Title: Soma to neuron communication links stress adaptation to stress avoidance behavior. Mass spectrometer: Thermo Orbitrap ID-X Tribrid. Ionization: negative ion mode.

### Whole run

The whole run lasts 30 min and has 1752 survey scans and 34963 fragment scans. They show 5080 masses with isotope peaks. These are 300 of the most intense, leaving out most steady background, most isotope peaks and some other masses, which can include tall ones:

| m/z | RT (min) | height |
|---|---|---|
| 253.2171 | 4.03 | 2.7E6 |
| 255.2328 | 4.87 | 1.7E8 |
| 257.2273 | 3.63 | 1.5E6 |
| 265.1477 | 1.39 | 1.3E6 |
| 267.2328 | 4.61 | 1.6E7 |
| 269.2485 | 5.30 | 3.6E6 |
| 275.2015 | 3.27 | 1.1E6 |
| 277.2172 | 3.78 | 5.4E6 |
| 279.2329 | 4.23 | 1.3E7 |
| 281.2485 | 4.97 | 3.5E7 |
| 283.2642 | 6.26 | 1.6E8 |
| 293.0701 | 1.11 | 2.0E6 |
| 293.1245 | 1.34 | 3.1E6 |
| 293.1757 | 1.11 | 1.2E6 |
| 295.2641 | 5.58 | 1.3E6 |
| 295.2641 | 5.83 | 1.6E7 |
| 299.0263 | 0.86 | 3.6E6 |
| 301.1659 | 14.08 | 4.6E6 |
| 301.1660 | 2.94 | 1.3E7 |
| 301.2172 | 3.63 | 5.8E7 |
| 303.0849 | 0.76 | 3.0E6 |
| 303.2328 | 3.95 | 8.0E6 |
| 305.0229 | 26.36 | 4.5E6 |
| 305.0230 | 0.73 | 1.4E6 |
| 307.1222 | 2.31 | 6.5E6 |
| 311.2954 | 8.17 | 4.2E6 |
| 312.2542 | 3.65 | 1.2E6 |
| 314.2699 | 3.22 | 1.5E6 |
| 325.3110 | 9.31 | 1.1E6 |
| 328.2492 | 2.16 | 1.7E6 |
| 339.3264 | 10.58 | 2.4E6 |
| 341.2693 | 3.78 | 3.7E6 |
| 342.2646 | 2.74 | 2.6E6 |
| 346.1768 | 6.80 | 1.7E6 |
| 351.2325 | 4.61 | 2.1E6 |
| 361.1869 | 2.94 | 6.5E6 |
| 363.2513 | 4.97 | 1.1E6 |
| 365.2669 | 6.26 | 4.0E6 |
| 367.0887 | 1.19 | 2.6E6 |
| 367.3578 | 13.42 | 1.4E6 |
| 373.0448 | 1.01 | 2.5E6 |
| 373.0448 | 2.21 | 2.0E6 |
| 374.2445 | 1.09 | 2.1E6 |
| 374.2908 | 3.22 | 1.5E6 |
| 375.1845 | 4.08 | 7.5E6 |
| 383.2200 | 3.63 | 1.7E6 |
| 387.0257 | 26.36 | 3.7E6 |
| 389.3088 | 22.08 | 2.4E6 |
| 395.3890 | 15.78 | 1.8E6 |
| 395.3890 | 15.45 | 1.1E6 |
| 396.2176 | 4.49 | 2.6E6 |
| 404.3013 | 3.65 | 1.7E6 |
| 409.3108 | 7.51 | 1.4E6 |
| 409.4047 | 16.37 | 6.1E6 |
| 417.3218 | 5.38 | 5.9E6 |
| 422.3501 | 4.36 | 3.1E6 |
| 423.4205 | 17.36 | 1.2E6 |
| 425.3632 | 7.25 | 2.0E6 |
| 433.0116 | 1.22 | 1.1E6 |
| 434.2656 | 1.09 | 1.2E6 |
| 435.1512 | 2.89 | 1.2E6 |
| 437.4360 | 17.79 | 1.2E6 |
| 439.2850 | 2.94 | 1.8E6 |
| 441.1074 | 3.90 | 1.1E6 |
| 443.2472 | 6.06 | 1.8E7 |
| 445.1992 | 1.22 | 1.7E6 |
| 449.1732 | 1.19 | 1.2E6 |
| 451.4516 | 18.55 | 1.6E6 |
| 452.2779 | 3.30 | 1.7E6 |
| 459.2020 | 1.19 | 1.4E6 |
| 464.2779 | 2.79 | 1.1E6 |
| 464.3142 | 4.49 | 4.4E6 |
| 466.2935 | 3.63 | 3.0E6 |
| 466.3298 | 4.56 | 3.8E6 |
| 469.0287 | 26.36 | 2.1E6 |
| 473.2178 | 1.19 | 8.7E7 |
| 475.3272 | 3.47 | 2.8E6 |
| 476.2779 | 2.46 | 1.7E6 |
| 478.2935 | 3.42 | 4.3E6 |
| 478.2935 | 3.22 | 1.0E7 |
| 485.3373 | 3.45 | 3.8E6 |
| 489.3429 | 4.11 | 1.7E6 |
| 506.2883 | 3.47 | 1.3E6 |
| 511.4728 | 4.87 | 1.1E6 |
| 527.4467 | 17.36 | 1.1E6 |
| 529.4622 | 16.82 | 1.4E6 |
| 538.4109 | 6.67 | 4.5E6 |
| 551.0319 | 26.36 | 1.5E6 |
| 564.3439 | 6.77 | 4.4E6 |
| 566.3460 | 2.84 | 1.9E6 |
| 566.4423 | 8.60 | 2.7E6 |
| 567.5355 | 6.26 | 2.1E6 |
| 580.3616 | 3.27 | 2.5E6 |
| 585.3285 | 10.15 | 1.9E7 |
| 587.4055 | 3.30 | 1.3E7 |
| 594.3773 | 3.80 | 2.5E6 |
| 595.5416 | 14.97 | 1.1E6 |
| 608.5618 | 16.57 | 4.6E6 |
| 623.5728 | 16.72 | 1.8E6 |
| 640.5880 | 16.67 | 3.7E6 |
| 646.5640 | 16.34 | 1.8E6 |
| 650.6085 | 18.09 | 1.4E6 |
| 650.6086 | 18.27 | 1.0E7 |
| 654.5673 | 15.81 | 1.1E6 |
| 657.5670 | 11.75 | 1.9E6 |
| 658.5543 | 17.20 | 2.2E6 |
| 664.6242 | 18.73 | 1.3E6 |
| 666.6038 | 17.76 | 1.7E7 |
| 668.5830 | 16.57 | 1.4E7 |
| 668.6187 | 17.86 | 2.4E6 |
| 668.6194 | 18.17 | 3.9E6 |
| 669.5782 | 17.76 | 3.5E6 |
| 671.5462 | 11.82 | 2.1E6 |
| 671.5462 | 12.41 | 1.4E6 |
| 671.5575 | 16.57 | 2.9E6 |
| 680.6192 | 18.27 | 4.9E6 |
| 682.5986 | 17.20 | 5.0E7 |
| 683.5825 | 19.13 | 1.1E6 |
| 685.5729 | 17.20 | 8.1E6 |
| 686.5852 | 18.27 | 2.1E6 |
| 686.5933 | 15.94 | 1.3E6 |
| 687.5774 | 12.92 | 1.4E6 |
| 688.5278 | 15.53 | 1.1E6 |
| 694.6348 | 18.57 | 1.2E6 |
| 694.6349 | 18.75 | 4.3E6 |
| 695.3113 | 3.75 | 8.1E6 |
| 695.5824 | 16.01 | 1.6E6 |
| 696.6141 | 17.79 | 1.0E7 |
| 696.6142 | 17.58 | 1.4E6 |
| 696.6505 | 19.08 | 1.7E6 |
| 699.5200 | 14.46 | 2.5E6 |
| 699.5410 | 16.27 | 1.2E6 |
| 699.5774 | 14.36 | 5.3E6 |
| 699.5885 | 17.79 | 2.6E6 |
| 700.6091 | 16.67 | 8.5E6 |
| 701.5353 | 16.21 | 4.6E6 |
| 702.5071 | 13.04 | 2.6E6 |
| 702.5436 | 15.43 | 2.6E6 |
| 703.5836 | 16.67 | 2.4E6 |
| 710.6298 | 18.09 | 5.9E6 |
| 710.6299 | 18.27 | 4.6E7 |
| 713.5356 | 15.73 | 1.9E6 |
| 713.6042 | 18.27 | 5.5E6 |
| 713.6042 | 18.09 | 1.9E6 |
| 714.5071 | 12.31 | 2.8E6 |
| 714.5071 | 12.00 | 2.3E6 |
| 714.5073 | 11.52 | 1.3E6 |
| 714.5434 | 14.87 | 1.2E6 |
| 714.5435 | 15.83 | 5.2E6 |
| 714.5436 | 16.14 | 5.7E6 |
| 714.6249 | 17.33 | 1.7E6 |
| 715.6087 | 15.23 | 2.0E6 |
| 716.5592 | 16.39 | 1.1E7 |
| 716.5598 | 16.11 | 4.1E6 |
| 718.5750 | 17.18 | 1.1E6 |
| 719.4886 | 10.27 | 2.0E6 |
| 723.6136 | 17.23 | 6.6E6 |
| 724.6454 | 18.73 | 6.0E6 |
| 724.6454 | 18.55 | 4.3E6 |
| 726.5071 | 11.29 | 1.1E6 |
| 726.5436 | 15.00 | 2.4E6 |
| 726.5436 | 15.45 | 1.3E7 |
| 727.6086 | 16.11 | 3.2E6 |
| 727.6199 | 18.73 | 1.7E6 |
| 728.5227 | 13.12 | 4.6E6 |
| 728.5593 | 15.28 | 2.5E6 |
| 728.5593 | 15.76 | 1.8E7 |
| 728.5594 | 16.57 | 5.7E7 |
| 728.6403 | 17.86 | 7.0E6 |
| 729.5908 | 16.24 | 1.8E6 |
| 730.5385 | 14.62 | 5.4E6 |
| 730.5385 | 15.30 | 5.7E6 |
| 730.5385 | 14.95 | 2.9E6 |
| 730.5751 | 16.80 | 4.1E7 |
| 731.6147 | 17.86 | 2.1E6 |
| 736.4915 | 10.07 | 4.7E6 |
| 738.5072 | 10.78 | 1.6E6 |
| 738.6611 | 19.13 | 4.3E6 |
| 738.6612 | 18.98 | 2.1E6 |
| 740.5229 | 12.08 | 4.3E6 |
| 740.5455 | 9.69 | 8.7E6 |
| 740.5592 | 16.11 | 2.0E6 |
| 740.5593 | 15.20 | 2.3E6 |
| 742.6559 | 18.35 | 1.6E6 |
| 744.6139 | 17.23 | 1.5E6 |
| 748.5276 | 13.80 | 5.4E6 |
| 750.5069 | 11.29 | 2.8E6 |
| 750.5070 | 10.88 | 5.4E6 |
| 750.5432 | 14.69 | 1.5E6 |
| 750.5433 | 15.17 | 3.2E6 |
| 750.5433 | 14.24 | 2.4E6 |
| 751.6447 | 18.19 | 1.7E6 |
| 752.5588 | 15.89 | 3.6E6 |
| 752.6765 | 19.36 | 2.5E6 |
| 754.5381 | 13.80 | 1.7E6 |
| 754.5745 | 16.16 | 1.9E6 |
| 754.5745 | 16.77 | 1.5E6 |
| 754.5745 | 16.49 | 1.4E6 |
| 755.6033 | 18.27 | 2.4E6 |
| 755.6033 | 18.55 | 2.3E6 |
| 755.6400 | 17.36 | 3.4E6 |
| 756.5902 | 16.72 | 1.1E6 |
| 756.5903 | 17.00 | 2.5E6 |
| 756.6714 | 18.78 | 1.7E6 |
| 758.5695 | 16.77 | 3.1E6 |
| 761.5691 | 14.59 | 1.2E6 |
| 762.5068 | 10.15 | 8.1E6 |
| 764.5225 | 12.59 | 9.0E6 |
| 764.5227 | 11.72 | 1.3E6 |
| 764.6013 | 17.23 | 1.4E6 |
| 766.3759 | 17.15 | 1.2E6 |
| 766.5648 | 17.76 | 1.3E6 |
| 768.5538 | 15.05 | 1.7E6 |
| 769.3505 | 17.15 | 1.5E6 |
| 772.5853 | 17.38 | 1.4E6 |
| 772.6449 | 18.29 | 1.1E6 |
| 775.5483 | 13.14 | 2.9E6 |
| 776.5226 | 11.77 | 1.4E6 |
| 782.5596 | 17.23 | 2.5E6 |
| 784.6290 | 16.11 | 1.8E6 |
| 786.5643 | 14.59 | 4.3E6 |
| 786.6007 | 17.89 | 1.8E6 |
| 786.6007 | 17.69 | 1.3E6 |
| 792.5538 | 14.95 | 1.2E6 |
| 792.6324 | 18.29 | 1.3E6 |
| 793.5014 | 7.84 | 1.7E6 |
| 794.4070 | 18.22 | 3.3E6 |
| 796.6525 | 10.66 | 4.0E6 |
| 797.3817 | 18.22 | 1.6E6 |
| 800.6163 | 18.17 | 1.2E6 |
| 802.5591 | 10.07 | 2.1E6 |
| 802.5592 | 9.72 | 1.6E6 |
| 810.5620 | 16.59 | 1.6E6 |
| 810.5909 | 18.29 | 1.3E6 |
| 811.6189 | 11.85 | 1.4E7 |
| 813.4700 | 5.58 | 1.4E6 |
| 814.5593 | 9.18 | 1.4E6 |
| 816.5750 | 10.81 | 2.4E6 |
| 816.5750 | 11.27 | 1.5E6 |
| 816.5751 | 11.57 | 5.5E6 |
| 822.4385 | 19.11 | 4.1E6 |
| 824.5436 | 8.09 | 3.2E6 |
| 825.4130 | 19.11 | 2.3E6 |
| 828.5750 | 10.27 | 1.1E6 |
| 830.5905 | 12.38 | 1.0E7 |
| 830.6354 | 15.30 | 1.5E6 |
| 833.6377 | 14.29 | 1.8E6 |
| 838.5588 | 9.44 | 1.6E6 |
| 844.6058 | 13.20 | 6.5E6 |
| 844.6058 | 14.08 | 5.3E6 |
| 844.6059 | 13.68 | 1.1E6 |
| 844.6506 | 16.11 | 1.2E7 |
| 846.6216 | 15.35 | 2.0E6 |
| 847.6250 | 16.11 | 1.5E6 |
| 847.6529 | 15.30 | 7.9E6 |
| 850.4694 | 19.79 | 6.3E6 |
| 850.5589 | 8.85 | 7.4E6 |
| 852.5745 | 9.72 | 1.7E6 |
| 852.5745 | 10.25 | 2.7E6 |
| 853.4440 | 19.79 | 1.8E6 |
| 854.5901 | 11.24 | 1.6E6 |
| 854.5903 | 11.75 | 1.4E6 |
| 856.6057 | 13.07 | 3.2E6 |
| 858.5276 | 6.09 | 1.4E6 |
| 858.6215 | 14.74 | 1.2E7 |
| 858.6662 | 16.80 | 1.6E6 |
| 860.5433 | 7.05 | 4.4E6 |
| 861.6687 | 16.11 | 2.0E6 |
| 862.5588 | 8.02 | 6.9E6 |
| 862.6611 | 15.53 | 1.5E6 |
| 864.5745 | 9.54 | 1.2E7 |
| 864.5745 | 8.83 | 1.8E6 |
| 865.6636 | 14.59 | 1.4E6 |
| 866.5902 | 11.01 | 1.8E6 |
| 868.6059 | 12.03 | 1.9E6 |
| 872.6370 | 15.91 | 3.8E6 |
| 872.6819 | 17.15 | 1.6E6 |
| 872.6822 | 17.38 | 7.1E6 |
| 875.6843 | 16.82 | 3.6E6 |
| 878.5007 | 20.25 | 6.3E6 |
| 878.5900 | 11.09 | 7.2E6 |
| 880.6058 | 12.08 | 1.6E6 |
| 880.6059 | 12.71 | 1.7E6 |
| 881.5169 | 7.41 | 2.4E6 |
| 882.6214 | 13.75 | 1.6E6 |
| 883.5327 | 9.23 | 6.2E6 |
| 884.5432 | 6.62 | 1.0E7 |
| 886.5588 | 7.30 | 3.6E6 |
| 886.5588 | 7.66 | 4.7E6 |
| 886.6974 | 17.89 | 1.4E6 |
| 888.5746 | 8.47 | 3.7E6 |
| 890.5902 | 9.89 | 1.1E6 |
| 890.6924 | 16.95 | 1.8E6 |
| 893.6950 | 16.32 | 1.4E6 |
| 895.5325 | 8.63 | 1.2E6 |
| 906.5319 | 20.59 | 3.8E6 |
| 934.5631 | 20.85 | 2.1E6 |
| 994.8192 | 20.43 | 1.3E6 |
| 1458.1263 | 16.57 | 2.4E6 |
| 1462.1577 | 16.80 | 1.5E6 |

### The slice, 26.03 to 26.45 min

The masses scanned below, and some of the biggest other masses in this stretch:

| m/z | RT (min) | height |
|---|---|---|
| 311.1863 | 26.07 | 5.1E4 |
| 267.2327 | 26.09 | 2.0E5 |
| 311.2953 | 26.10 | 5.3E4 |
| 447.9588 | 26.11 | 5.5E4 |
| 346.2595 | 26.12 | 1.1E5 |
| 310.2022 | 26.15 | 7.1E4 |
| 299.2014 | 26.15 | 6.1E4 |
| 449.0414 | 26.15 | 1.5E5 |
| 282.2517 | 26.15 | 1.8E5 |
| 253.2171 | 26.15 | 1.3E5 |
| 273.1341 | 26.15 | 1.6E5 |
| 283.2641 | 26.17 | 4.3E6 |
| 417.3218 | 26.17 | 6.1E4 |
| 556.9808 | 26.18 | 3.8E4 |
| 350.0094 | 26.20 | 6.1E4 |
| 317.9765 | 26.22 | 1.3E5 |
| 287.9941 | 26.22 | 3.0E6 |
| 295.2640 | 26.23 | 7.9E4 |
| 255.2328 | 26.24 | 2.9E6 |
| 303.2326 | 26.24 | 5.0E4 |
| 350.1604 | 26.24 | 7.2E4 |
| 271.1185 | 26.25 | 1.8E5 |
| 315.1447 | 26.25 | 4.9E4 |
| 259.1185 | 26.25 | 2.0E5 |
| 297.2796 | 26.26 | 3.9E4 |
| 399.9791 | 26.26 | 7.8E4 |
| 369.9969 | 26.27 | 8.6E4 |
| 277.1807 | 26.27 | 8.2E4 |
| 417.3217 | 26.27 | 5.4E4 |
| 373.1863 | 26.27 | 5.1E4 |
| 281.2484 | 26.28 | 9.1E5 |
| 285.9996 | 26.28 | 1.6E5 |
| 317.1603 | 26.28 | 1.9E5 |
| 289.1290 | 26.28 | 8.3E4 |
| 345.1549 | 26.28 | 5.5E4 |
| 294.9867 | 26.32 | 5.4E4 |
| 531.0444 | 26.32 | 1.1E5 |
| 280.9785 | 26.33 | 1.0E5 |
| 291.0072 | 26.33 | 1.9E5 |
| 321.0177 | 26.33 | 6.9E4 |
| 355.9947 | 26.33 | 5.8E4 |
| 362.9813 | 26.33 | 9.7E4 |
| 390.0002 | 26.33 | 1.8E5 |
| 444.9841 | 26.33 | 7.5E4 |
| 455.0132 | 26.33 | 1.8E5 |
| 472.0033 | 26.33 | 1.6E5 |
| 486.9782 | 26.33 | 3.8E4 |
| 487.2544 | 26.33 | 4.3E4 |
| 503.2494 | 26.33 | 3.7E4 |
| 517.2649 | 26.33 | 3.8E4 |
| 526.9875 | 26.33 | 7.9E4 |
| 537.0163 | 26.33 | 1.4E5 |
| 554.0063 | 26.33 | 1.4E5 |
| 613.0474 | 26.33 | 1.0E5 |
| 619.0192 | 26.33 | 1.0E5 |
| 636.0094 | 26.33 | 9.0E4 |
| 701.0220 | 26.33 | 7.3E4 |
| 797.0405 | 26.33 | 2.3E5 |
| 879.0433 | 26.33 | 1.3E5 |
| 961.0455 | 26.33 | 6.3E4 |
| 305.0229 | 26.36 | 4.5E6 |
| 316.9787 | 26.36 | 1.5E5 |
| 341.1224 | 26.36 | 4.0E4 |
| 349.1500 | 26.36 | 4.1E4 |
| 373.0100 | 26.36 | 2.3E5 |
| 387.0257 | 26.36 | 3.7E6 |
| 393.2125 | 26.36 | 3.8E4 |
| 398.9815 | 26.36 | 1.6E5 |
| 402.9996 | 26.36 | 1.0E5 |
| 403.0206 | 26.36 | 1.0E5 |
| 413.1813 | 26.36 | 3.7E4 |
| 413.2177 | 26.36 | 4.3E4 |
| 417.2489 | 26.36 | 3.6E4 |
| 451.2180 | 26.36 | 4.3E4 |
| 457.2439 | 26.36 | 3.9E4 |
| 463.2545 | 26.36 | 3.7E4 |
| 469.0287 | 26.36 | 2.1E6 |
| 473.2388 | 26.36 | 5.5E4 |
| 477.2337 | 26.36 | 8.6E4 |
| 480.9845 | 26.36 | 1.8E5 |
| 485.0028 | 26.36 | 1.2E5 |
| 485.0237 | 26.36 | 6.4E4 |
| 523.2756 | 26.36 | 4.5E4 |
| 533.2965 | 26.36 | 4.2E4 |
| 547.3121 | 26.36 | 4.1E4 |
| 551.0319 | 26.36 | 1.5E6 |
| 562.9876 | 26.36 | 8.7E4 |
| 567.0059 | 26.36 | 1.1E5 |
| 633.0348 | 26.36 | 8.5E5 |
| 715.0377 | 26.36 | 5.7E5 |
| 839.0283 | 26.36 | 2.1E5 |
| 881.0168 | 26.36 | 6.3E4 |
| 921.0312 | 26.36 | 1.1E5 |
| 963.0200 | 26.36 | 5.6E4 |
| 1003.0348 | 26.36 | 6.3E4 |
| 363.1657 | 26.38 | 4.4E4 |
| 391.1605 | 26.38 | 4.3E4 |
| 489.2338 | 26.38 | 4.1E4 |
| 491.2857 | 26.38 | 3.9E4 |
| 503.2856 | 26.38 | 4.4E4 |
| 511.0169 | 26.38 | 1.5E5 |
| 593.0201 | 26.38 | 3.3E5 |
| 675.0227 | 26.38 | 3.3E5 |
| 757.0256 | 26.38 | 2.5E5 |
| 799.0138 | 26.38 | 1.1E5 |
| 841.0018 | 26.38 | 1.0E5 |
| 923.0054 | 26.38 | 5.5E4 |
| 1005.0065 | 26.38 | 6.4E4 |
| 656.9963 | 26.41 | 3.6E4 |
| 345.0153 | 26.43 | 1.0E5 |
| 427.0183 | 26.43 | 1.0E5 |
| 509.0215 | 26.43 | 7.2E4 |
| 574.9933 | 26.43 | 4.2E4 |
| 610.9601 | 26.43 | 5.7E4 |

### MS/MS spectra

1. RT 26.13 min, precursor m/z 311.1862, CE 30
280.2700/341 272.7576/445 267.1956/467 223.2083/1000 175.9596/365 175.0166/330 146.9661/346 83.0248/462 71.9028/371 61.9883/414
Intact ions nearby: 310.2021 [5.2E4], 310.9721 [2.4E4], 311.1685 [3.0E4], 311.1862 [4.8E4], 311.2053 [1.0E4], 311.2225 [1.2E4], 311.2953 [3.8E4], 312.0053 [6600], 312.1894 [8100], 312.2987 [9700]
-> Tentative composition C17H27O5-. A better scan would help confirm this. The spectrum may be mixed.

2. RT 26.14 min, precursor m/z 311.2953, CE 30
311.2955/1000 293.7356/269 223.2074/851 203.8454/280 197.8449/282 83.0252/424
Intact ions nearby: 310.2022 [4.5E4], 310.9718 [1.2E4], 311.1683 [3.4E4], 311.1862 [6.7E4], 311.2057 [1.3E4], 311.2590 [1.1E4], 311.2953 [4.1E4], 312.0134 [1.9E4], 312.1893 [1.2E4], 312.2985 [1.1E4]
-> Tentative composition C20H39O2-. The spectrum may be mixed.

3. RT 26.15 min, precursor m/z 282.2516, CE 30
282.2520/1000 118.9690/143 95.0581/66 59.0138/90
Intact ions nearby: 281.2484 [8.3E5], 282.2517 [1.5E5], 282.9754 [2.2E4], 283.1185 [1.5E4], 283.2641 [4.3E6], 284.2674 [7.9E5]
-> Tentative composition C18H33O2-. What was isolated is the M+1 isotope of that ion.

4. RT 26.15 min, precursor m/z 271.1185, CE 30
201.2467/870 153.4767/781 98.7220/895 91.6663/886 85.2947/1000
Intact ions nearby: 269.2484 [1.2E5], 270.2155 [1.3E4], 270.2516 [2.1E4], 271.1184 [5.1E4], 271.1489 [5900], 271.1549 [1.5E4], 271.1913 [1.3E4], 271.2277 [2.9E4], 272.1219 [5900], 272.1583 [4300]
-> Tentative composition C13H19O6-. A better scan would help confirm this. Much of the strong signal is not assigned to this ion. The spectrum may be mixed.

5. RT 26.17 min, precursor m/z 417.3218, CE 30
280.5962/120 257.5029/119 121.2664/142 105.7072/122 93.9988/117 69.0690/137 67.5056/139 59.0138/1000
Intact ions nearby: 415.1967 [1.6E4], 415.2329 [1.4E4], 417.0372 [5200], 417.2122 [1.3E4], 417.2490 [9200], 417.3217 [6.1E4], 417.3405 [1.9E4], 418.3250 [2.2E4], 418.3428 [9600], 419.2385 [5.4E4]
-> Ion formula C23H45O6-; adduct and structure open. Confidence 0.92.
Peaks: 59.0138 C2H3O2-

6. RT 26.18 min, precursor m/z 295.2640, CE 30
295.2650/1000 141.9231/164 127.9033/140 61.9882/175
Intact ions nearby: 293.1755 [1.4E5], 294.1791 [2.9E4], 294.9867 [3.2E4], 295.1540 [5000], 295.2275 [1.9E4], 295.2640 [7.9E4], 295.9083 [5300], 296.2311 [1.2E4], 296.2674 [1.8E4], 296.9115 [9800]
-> Tentative composition C19H35O2-. A better scan would help confirm this.

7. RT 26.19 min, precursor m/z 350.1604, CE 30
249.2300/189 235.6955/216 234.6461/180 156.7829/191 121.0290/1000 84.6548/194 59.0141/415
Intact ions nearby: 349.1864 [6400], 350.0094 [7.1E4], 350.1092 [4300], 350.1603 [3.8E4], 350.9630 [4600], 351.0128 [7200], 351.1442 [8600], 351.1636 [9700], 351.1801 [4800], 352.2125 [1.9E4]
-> Likely formula C18H25NO6 ([M-H]-, ion C18H24NO6-). Confidence 0.74. The spectrum may be mixed.
Peaks: 59.0141 C2H3O2-; 121.0290 C7H5O2-

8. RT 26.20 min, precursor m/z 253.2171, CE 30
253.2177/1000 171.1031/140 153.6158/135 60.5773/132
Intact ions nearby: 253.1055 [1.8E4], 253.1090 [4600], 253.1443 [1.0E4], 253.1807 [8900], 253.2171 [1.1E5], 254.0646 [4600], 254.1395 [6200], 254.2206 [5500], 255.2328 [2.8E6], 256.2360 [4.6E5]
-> Tentative composition C16H29O2-. A better scan would help confirm this.

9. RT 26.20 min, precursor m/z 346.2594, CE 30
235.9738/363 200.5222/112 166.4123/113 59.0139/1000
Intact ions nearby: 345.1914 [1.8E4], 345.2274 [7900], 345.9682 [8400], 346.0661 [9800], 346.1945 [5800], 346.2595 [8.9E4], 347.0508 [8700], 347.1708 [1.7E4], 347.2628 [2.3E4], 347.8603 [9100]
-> Tentative composition C18H36NO5-. Confidence 0.69.
Peaks: 59.0139 C2H3O2-

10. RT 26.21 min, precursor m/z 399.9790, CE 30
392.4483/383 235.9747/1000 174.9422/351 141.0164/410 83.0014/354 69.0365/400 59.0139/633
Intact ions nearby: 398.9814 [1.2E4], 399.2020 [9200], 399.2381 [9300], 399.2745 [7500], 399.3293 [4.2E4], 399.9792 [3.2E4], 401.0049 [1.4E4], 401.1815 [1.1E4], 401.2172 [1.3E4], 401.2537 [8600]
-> Probably not a sample metabolite as such: salt cluster ion, C8H14NO10PNa2K-. Confidence 0.83. The spectrum may be mixed.

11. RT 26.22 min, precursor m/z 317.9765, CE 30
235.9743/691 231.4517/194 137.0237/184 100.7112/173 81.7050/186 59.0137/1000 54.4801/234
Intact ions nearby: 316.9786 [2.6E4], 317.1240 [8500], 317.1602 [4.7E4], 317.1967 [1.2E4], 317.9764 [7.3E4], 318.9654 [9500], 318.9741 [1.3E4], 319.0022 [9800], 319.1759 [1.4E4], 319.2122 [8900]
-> Probably not a sample metabolite as such: salt cluster ion, C6H11NO8PNaK-. A better scan would help confirm this. Confidence 0.93.

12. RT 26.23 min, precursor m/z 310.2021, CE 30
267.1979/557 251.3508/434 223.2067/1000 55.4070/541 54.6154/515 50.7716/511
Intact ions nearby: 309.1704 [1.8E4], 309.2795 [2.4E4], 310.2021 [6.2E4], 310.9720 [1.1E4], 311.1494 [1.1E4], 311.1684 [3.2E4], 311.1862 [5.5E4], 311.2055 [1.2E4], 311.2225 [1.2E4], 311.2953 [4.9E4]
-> Tentative composition C17H28NO4-. Much of the strong signal is not assigned to this ion.

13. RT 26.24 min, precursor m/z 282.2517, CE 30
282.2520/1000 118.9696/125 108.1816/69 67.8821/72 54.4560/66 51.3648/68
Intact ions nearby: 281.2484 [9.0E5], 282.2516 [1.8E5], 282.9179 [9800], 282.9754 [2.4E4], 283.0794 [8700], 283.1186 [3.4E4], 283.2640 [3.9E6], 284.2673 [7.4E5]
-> Tentative composition C18H33O2-. What was isolated is the M+1 isotope of that ion.

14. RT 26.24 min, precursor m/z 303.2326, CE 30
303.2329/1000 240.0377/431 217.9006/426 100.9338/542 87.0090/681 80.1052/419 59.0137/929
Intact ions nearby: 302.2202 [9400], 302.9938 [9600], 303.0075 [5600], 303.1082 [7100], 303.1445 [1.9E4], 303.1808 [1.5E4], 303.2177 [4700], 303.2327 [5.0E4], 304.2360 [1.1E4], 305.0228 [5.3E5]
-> Tentative composition C20H31O2-. Much of the strong signal is not assigned to this ion. The spectrum may be mixed.

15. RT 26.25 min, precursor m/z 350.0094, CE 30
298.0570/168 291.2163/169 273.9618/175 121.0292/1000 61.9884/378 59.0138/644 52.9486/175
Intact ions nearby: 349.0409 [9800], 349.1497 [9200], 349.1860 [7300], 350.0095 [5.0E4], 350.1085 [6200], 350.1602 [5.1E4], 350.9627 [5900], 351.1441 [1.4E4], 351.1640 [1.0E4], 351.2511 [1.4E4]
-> Formula: undetermined. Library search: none. The spectrum may be mixed.

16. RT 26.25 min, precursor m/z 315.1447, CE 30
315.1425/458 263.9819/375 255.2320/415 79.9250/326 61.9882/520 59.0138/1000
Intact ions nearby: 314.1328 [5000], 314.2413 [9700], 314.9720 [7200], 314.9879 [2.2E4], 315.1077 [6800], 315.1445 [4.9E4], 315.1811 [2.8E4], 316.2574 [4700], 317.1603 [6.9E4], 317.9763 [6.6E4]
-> Tentative composition C15H23O7-. A better scan would help confirm this. Much of the strong signal is not assigned to this ion. The spectrum may be mixed.

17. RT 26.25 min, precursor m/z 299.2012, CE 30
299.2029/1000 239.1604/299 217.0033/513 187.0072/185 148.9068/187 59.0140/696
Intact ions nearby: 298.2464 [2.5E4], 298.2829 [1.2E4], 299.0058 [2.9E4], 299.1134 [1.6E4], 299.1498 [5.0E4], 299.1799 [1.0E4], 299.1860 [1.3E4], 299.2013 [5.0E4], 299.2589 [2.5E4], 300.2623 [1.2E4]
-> Tentative composition C20H27O2-. A better scan would help confirm this. The spectrum may be mixed.

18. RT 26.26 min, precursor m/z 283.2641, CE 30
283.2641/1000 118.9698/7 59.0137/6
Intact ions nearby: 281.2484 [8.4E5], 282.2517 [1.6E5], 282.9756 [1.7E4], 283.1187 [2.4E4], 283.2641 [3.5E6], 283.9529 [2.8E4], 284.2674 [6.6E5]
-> Tentative composition C18H35O2-. A better scan would help confirm this.

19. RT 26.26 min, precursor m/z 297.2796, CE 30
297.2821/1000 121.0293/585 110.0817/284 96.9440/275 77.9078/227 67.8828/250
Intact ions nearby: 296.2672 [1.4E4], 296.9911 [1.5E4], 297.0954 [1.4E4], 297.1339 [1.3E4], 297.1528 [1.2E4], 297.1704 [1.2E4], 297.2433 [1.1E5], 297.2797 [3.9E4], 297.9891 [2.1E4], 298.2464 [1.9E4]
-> Tentative composition C19H37O2-. The spectrum may be mixed.

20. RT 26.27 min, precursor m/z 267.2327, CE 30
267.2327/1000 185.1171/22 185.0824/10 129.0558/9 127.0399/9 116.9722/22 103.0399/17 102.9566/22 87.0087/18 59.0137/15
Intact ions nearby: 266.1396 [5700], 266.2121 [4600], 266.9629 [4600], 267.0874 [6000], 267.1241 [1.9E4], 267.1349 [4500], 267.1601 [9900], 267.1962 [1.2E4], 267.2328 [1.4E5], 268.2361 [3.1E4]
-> Tentative composition C17H31O2-.

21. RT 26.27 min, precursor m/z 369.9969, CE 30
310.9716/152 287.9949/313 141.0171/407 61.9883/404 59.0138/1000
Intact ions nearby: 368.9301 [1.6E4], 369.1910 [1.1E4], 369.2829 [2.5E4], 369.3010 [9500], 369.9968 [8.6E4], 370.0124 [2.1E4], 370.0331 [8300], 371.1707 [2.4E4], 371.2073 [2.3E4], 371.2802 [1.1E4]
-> Tentative composition C13H6F6NO3S-. A better scan would help confirm this. Confidence 0.77. The spectrum may be mixed.
Peaks: 59.0138 C2H3O2-; 287.9949 C11H5F3NO3S- loss of C2HF3

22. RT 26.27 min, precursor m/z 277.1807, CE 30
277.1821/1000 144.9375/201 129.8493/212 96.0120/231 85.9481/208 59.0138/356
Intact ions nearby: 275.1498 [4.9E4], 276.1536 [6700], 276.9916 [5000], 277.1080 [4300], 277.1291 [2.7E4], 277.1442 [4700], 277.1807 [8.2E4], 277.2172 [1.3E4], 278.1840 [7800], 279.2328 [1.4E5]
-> Tentative composition C17H25O3-.

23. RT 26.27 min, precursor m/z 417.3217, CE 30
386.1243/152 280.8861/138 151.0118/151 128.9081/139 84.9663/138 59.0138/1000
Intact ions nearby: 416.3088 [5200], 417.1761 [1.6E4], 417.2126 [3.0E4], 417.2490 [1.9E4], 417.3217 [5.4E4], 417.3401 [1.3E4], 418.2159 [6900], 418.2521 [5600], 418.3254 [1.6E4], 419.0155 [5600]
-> Tentative composition C23H45O6-. Confidence 0.65. The spectrum may be mixed.
Peaks: 59.0138 C2H3O2-

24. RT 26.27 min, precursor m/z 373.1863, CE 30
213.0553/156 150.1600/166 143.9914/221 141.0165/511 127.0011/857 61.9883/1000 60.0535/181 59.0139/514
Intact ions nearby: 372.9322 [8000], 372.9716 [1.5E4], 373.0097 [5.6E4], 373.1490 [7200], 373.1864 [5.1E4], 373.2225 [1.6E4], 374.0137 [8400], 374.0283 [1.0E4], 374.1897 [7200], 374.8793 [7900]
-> Tentative composition C18H29O8-. A better scan would help confirm this. Much of the strong signal is not assigned to this ion. The spectrum may be mixed.

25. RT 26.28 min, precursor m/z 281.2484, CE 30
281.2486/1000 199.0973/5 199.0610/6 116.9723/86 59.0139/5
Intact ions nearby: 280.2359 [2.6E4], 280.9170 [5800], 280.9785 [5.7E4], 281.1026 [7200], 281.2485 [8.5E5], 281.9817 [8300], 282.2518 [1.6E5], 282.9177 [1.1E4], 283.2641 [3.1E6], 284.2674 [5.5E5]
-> Tentative composition C18H33O2-. A better scan would help confirm this.

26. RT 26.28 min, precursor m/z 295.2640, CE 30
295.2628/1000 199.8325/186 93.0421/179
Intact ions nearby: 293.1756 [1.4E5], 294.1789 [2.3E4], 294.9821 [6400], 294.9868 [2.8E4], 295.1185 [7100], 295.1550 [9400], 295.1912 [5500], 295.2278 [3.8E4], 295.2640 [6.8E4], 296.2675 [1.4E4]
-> Tentative composition C19H35O2-. A better scan would help confirm this. The spectrum may be mixed.

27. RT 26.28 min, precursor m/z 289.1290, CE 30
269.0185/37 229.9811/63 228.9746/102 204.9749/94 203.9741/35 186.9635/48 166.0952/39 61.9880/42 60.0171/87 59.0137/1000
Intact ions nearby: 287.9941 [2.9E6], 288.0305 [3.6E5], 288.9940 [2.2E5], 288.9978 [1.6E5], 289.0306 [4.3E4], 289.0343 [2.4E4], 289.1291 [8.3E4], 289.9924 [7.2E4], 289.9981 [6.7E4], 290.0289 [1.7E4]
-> Ion formula C13H21O7-; adduct and structure open. A better scan would help confirm this. Confidence 0.90. The spectrum may be mixed.
Peaks: 59.0137 C2H3O2-

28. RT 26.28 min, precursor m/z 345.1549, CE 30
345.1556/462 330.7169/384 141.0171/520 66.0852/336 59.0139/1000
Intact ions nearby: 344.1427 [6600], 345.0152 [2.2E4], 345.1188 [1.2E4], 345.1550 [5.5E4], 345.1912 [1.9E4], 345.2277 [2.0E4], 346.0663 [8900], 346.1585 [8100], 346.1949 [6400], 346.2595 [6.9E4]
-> Tentative composition C16H25O8-. A better scan would help confirm this. The spectrum may be mixed.

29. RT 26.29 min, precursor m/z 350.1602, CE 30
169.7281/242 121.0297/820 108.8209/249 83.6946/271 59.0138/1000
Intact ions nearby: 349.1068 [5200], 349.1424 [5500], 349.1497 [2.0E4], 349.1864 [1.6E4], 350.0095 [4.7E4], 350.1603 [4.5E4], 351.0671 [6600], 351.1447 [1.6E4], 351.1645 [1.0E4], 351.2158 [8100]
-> Tentative composition C18H24NO6-. Confidence 0.81. The spectrum may be mixed.
Peaks: 59.0138 C2H3O2-; 121.0297 C7H5O2-

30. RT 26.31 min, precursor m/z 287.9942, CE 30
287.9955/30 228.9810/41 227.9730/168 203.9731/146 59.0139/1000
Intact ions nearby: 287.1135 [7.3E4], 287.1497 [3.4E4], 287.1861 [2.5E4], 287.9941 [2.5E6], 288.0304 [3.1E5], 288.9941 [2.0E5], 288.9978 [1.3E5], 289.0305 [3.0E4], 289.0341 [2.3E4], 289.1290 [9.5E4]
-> Mass differences fit C2H4O2 to 227.9730. Formula candidates: C8H8N3O5P2- 0.70; C6H11NO8PS- 0.22. If right, neutral C8H9N3O5P2, [M-H]-. Assuming C8H8N3O5P2-: fragment formulas: 227.9730 C6H4N3O3P2-, 203.9731 C4H4N3O3P2-, 59.0139 C2H3O2-. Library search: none.

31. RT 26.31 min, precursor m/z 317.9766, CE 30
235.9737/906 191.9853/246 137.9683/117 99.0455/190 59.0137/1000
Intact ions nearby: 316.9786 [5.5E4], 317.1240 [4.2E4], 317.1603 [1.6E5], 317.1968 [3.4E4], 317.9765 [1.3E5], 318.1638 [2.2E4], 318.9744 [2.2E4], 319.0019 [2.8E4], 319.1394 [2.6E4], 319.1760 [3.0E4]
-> Probably not a sample metabolite as such: salt cluster ion, C6H11NO8PNaK-. A better scan would help confirm this. Confidence 0.93.

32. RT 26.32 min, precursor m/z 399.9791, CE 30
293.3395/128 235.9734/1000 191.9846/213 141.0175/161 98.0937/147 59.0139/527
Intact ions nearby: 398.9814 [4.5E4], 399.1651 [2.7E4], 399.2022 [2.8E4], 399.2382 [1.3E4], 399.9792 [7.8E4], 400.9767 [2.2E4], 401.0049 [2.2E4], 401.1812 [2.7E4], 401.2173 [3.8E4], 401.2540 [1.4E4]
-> Probably not a sample metabolite as such: salt cluster ion, C8H14NO10PNa2K-. Confidence 0.83.

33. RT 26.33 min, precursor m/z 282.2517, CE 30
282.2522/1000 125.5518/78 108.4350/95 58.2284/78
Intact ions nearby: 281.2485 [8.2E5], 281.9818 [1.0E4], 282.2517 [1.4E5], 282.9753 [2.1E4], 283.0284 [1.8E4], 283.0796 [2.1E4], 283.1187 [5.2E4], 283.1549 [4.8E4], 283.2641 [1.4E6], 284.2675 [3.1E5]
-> Tentative composition C18H33O2-. What was isolated is the M+1 isotope of that ion.

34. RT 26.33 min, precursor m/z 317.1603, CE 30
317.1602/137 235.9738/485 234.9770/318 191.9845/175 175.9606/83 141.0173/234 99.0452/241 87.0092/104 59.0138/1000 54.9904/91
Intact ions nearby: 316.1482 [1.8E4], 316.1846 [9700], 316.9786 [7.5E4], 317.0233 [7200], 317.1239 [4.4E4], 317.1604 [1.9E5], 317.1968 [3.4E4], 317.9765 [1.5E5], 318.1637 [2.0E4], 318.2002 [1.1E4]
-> Ion formula C15H25O7-; adduct and structure open. A better scan would help confirm this. Confidence 0.92.
Peaks: 59.0138 C2H3O2-; 87.0092 C3H3O3-; 99.0452 C5H7O2-; 317.1602 C15H25O7- precursor

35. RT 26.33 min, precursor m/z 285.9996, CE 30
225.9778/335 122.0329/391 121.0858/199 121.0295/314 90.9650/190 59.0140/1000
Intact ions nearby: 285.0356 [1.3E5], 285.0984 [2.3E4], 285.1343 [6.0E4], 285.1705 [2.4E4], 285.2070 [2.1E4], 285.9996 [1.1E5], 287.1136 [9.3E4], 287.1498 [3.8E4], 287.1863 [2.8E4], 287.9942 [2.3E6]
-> Mass differences fit C2H4O2 to 225.9778. Formula: undetermined. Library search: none.

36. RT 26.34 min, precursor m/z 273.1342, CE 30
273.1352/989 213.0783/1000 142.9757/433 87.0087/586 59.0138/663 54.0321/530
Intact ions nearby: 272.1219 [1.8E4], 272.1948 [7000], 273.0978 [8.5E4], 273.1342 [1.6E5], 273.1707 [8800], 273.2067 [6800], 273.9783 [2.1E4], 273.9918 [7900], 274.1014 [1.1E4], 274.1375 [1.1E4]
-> Ion formula C13H21O6-; adduct and structure open. A better scan would help confirm this.

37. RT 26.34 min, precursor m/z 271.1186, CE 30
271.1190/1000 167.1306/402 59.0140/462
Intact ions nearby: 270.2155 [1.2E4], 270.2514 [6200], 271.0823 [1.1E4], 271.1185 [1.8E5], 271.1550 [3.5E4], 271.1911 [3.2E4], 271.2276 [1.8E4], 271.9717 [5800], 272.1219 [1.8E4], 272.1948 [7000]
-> Tentative composition C13H19O6-. A better scan would help confirm this. Confidence 0.88.
Peaks: 59.0140 C2H3O2-; 271.1190 C13H19O6- precursor

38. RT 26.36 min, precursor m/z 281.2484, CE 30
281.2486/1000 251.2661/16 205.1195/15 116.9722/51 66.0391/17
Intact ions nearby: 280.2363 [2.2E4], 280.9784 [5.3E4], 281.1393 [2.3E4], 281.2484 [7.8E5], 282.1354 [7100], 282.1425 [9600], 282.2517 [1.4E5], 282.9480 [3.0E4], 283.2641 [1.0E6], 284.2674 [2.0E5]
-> Tentative composition C18H33O2-. A better scan would help confirm this.

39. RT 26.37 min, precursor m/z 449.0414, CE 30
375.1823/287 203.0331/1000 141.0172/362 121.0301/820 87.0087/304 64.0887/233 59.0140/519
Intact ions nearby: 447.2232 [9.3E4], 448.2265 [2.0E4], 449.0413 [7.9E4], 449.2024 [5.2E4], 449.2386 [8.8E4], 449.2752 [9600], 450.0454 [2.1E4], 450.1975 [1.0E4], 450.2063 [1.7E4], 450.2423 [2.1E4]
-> Formula: undetermined. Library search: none. The spectrum may be mixed.

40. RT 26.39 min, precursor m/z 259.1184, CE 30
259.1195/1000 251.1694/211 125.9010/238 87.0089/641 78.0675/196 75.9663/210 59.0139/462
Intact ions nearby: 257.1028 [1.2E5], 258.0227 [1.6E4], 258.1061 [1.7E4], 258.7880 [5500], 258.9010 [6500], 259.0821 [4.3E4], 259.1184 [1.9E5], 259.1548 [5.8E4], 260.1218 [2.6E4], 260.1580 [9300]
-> Tentative composition C12H19O6-. Confidence 0.89.
Peaks: 59.0139 C2H3O2-; 87.0089 C3H3O3-; 259.1195 C12H19O6- precursor
Possible structures for C12H20O6 [M-H]- (probability): 12% 8-[(2S,4S)-2,4-dihydroxy-3-oxooxolan-2-yl]octanoic acid, O=C(O)CCCCCCCC1(O)OCC(O)C1=O; 6% CC(=O)OCCCC(O)CC1CC(O)CC(=O)O1; 82% none of these

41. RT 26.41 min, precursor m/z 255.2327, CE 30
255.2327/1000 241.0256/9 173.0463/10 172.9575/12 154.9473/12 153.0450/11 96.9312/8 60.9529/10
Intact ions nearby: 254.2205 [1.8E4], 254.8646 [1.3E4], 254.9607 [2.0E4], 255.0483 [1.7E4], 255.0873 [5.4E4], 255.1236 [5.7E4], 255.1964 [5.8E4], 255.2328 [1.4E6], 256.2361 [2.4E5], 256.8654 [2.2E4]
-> Tentative composition C16H31O2-.

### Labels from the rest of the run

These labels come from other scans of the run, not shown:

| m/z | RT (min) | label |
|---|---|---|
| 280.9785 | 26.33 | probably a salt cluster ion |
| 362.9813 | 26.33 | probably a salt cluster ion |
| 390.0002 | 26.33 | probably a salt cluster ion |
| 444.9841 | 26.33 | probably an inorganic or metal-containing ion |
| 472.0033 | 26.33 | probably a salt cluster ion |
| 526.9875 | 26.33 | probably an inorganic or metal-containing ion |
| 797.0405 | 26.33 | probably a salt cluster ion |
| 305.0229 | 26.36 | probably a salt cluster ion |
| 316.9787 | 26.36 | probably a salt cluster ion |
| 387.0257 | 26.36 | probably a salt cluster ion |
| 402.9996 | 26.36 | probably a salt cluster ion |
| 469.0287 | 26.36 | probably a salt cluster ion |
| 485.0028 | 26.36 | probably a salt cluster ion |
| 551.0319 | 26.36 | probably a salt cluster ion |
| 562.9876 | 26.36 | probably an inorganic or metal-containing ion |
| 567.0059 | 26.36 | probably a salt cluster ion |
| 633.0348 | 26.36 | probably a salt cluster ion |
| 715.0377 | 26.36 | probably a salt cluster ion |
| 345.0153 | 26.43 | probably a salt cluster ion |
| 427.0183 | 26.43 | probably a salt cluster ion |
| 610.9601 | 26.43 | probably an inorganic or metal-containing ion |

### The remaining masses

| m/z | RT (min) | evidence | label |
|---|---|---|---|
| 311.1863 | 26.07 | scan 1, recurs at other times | tentatively C17H27O5- (the spectrum may be mixed) (perhaps background, or a peak's tail) |
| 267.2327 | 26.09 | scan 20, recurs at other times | tentatively C17H31O2- (perhaps background, or a peak's tail) |
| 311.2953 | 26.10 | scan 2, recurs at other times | tentatively C20H39O2- (the spectrum may be mixed) (perhaps background, or a peak's tail) |
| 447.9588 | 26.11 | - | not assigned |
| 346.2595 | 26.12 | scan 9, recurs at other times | tentatively C18H36NO5- (perhaps background, or a peak's tail) |
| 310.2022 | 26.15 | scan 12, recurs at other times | tentatively C17H28NO4- (the spectrum may be mixed) (perhaps background, or a peak's tail) |
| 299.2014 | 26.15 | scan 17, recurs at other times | tentatively C20H27O2- (the spectrum may be mixed) (perhaps background, or a peak's tail) |
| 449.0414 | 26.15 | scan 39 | not assigned |
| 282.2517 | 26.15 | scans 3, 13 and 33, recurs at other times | perhaps an isotope peak of C18H33O2- (perhaps background, or a peak's tail) |
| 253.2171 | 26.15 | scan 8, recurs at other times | tentatively C16H29O2- (perhaps background, or a peak's tail) |
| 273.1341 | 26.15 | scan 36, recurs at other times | probably C13H21O6- (perhaps background, or a peak's tail) |
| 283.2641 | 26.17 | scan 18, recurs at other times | tentatively C18H35O2- (perhaps background, or a peak's tail) |
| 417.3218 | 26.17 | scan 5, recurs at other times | C23H45O6- (perhaps background, or a peak's tail) |
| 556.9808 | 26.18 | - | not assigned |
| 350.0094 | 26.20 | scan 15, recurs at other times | not assigned (perhaps background, or a peak's tail) |
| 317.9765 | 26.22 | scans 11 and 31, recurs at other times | probably a salt cluster ion (perhaps background, or a peak's tail) |
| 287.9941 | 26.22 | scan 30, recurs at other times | not assigned (perhaps background, or a peak's tail) |
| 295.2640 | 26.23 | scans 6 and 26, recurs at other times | tentatively C19H35O2- (perhaps background, or a peak's tail) |
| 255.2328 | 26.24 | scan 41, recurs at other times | tentatively C16H31O2- (perhaps background, or a peak's tail) |
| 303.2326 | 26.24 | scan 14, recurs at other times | tentatively C20H31O2- (the spectrum may be mixed) (perhaps background, or a peak's tail) |
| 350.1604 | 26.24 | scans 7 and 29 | probably C18H25NO6 [M-H]- (the spectrum may be mixed) |
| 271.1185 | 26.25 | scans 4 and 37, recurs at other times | tentatively C13H19O6- (the spectrum may be mixed) (perhaps background, or a peak's tail) |
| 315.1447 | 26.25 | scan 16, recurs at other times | tentatively C15H23O7- (the spectrum may be mixed) (perhaps background, or a peak's tail) |
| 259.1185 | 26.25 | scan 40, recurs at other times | tentatively C12H19O6- (perhaps background, or a peak's tail) |
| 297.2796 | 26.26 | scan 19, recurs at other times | tentatively C19H37O2- (the spectrum may be mixed) (perhaps background, or a peak's tail) |
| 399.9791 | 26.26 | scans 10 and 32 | probably a salt cluster ion |
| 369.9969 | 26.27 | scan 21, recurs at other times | tentatively C13H6F6NO3S- (the spectrum may be mixed) (perhaps background, or a peak's tail) |
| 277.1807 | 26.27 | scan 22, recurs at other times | tentatively C17H25O3- (perhaps background, or a peak's tail) |
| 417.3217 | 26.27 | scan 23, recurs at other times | tentatively C23H45O6- (the spectrum may be mixed) (perhaps background, or a peak's tail) |
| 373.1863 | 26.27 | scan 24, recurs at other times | tentatively C18H29O8- (the spectrum may be mixed) (perhaps background, or a peak's tail) |
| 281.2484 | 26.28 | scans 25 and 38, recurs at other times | tentatively C18H33O2- (perhaps background, or a peak's tail) |
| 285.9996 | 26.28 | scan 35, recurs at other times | not assigned (perhaps background, or a peak's tail) |
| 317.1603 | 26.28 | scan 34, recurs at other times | probably C15H25O7- (perhaps background, or a peak's tail) |
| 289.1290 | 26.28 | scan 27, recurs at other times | probably C13H21O7- (the spectrum may be mixed) (perhaps background, or a peak's tail) |
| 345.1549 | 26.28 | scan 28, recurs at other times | tentatively C16H25O8- (the spectrum may be mixed) (perhaps background, or a peak's tail) |
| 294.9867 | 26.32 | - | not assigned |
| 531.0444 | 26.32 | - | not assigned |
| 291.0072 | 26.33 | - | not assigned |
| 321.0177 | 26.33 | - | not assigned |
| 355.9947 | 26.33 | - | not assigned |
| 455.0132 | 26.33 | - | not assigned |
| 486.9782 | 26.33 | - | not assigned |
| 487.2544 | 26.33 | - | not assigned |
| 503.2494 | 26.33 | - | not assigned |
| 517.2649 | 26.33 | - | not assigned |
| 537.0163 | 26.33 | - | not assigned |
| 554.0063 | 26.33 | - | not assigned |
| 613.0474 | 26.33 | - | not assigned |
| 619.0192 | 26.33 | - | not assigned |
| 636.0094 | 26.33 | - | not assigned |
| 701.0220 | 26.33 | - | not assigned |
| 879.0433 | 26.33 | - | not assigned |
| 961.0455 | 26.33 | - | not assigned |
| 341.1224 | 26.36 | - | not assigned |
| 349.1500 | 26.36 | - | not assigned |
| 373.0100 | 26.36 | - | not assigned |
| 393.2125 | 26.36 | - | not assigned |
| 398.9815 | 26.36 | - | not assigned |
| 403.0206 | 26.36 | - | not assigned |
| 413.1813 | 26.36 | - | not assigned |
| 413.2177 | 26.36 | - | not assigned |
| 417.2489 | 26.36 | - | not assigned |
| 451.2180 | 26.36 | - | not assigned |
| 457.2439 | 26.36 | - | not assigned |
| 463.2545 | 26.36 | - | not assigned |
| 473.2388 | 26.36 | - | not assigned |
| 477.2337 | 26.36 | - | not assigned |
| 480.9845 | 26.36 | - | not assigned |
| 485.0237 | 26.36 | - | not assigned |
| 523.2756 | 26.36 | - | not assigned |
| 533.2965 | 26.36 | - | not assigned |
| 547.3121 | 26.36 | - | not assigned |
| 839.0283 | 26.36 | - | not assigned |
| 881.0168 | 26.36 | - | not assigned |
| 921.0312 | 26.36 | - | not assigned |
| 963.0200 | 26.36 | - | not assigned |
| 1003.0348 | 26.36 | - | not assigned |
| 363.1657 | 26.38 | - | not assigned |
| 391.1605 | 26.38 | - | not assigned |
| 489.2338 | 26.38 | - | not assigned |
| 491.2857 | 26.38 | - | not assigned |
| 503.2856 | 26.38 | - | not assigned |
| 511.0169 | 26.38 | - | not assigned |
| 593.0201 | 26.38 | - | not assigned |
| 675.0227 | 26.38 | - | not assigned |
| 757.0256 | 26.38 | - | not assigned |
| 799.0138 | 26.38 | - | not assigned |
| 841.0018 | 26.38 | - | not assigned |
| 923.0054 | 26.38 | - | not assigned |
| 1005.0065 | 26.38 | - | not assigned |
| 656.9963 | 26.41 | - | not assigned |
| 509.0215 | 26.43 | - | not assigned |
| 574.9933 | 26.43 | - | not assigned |